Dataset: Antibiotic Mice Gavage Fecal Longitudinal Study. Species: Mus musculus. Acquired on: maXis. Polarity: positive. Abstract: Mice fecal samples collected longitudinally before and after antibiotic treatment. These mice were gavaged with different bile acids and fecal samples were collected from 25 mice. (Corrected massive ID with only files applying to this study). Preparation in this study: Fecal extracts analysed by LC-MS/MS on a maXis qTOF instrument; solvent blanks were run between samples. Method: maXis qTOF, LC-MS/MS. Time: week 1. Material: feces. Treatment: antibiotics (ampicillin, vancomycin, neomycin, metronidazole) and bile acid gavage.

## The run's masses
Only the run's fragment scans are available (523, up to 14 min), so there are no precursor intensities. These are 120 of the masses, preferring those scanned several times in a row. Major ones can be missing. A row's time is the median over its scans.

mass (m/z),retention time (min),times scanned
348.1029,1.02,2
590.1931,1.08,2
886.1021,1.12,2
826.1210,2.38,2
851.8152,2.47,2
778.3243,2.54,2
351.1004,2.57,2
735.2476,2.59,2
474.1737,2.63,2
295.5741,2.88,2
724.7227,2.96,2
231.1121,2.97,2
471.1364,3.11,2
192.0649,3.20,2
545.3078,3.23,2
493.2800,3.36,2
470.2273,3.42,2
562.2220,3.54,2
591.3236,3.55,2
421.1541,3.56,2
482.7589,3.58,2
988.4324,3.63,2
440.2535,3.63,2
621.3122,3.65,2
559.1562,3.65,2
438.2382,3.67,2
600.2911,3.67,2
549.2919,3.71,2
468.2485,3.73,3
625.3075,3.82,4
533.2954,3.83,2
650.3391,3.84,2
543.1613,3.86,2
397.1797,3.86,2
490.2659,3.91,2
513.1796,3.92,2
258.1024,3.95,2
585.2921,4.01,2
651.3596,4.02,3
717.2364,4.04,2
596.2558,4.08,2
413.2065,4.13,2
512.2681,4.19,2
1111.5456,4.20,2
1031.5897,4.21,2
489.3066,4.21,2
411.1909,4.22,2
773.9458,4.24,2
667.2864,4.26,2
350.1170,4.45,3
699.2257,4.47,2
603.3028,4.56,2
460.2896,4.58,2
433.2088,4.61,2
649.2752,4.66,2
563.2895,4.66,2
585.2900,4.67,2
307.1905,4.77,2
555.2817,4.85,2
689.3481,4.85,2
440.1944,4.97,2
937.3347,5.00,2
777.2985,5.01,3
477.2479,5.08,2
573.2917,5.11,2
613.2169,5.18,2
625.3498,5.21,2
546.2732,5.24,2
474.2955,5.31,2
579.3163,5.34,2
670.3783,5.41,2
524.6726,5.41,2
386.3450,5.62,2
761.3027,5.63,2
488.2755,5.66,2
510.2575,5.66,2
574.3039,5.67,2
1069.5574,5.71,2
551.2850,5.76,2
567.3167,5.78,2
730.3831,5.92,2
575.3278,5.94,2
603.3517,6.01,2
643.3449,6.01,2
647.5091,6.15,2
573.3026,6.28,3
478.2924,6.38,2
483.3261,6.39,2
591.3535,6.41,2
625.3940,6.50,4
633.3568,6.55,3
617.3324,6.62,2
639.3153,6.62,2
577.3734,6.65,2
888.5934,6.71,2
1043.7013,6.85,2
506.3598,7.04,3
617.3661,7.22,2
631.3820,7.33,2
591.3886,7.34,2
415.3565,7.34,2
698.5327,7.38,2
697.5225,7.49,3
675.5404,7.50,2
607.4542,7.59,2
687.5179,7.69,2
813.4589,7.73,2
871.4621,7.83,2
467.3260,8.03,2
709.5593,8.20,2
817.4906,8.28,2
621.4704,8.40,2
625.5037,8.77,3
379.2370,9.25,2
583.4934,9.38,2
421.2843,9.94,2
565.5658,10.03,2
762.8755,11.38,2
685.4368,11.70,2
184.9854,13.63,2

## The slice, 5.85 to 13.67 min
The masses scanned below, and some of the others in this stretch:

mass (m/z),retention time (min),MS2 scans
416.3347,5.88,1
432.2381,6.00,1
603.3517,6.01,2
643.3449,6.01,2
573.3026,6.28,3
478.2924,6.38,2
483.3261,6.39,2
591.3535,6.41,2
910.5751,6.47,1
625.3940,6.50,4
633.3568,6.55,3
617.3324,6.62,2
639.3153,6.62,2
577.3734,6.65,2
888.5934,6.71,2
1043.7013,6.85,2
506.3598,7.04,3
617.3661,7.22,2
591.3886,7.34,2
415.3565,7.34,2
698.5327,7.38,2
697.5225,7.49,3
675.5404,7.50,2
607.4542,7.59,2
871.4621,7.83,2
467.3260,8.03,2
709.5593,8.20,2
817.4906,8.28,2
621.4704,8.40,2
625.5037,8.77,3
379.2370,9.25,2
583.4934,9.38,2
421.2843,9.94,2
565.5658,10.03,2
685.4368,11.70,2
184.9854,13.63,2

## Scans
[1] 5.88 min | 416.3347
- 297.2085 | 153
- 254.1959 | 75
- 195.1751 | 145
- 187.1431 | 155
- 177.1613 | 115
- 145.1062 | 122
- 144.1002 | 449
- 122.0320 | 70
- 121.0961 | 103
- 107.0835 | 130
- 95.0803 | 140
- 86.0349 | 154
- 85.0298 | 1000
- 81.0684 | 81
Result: Best ion formula, uncertain: C23H46NO5+.

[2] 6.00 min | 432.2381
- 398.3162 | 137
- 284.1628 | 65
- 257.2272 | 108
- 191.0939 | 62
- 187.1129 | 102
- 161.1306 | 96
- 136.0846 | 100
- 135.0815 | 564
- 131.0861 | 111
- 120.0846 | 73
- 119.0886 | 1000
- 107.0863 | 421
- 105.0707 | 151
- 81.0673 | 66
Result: Best ion formula, uncertain: C24H34NO6+.

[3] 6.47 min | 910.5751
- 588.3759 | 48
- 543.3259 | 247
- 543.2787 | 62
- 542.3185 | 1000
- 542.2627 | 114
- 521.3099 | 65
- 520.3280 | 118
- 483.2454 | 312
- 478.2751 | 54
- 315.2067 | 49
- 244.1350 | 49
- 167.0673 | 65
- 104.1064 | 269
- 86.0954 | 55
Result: Small ions: 104.1064 C5H14NO+, 86.0954 C5H12N+. Often a marker: 104.1064 (choline); isomers are possible.

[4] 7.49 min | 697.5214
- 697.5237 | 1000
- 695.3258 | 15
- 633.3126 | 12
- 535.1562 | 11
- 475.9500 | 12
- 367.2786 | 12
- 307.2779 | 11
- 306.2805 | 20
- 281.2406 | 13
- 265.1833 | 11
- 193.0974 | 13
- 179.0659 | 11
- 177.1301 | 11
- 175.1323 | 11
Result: Best ion formula, uncertain: C37H75N2NaO6P+. Another ion of the same compound would help confirm this.

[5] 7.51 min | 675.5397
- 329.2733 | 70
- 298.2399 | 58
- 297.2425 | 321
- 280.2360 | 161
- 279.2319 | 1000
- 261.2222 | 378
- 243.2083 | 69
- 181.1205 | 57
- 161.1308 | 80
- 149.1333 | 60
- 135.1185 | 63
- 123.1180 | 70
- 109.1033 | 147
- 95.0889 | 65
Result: Tentatively the lipid PE-Cer 35:1;O2 (C37H75N2O6P, [M+H]+). A better scan would help confirm this.
Fragment ions:
  297.2425 C18H33O3+
  279.2319 C18H31O2+
  261.2222 C18H29O+
  149.1333 C11H17+

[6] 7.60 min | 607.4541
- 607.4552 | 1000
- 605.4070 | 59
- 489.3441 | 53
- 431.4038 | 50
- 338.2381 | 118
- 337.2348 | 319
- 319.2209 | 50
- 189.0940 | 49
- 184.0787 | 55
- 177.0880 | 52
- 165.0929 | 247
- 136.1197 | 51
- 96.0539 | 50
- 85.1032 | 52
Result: Best ion formula, uncertain: C34H64NaO7+. A better scan would help confirm this.

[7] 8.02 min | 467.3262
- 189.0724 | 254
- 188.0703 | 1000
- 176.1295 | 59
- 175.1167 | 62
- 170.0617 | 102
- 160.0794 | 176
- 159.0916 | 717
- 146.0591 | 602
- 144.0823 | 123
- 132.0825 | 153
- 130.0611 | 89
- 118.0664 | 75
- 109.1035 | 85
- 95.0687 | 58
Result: Composition C29H43N2O3+; not identified further. Likely class: Carboxylic acids and derivatives. A better scan would help confirm this.
Fragment ions:
  188.0703 C11H10NO2+
  159.0916 C10H11N2+
  146.0591 C9H8NO+

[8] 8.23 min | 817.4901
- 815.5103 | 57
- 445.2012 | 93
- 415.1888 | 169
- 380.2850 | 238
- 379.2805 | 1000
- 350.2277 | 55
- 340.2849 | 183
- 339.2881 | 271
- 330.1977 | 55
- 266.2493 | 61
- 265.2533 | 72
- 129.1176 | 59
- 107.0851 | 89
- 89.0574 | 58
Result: Small ions: 107.0851 C8H11+.

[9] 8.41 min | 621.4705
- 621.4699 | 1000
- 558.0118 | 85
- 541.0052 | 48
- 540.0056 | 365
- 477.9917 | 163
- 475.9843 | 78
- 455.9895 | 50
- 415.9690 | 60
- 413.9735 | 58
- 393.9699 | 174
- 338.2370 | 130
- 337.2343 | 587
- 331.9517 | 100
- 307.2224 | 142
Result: Best ion formula, uncertain: C35H66NaO7+. A better scan would help confirm this.

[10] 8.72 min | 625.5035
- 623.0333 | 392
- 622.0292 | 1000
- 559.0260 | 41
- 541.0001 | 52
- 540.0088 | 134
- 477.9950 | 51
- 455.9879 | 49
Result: Best ion formula, uncertain: C37H69O7+. Another ion of the same compound would help confirm this. Some main peaks are unassigned, so the spectrum may be mixed.

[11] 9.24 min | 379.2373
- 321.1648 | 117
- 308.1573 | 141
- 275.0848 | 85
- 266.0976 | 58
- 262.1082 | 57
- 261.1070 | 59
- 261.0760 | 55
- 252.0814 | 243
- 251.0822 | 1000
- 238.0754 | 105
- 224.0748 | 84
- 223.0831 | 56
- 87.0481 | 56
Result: [M+H]+ of C24H30N2O2; a weak lead is 1,4-bis(pentylamino)anthracene-9,10-dione, CCCCCNc1ccc(NCCCCC)c2c1C(=O)c1ccccc1C2=O or something close to it. Likely class: Anthracenes. A better scan would help confirm this.
Fragment ions:
  251.0822 C15H11N2O2+ (loss of C9H20)
Possible structures for C24H30N2O2 [M+H]+ (probability):
  0.36 1,4-bis(pentylamino)anthracene-9,10-dione, CCCCCNc1ccc(NCCCCC)c2c1C(=O)c1ccccc1C2=O
  0.04 1,5-bis(pentylamino)anthracene-9,10-dione, CCCCCNc1cccc2c1C(=O)c1cccc(NCCCCC)c1C2=O
  0.60 something else

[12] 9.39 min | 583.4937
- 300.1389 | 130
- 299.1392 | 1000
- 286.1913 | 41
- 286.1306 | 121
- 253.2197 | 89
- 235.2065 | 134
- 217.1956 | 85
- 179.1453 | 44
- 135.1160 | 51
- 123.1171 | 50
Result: Small ions: 135.1160 C10H15+, 123.1171 C9H15+.

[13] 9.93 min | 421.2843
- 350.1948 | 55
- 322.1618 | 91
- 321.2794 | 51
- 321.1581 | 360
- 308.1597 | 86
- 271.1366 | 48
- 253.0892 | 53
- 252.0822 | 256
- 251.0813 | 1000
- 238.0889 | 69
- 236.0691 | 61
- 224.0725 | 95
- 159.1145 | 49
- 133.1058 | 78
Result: C27H37N2O2+; most likely C27H36N2O2 as [M+H]+. No structure assigned. A better scan would help confirm this.
Fragment ions:
  321.1581 C20H21N2O2+ (loss of C7H16)
  251.0813 C15H11N2O2+ (loss of C12H26)
  236.0691 C15H10NO2+ (loss of C12H27N)
Possible structures for C27H36N2O2 [M+H]+ (probability):
  0.09 1-(2-ethylhexylamino)-4-(pentylamino)anthracene-9,10-dione, CCCCCNc1ccc(NCC(CC)CCCC)c2c1C(=O)c1ccccc1C2=O
  0.07 CCCCCCCCNc1ccc(NCCCCC)c2c1C(=O)c1ccccc1C2=O (in silico)
  0.84 something else

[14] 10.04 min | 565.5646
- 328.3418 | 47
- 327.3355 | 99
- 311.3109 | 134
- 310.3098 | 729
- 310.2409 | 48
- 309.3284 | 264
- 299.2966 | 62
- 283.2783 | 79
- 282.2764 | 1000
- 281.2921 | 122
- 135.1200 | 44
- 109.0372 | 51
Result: Composition C36H73N2O2+; not identified further. A better scan would help confirm this.

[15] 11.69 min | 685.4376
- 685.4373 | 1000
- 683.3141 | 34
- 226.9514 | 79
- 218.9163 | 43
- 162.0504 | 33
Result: Best ion formula, uncertain: C42H63NaO4P+. Another ion of the same compound would help confirm this.

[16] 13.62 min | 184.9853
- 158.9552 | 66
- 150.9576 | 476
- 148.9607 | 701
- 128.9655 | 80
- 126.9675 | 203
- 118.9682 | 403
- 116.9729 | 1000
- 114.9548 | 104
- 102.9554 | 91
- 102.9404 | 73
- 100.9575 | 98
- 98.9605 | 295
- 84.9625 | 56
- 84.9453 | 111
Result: Likely inorganic or metal-containing ion.

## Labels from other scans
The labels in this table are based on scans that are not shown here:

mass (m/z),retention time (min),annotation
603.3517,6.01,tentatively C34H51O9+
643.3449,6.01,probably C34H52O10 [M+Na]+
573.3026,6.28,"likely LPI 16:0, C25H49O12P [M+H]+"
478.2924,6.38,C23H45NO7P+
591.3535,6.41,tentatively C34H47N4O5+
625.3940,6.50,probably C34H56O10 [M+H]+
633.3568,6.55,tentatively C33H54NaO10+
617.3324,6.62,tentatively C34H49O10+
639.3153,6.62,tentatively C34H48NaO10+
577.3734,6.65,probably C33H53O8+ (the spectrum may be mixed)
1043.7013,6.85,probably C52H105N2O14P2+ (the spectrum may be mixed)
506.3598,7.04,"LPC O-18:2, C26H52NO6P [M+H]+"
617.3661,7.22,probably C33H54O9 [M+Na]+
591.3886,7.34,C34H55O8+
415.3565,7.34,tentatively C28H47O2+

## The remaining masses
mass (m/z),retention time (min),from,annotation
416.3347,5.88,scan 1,tentatively C23H46NO5+
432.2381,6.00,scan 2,tentatively C24H34NO6+
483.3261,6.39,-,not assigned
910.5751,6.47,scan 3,not assigned
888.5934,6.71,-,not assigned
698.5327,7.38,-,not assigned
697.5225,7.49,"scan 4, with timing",probably [M+Na]+ of the molecule that gives 675.5404 (tentatively PE-Cer 35:1;O2)
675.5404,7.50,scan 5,"tentatively PE-Cer 35:1;O2, C37H75N2O6P [M+H]+"
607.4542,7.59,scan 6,tentatively C34H64NaO7+
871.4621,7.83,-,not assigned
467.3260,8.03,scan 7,probably C29H43N2O3+
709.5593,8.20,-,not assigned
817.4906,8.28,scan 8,not assigned
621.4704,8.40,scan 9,tentatively C35H66NaO7+
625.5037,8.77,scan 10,tentatively C37H69O7+ (the spectrum may be mixed)
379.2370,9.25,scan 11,"tentatively 1,4-bis(pentylamino)anthracene-9,10-dione or an isomer, C24H30N2O2 [M+H]+, usually a lab contaminant"
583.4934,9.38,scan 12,not assigned
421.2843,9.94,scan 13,probably C27H36N2O2 [M+H]+
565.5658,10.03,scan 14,probably C36H73N2O2+
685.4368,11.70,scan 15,tentatively C42H63NaO4P+
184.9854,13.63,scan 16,probably an inorganic or metal-containing ion

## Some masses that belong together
- At 7.50 min, 2 masses probably come from one molecule, tentatively PE-Cer 35:1;O2 (C37H75N2O6P): 675.5404 [M+H]+ and 697.5225 [M+Na]+.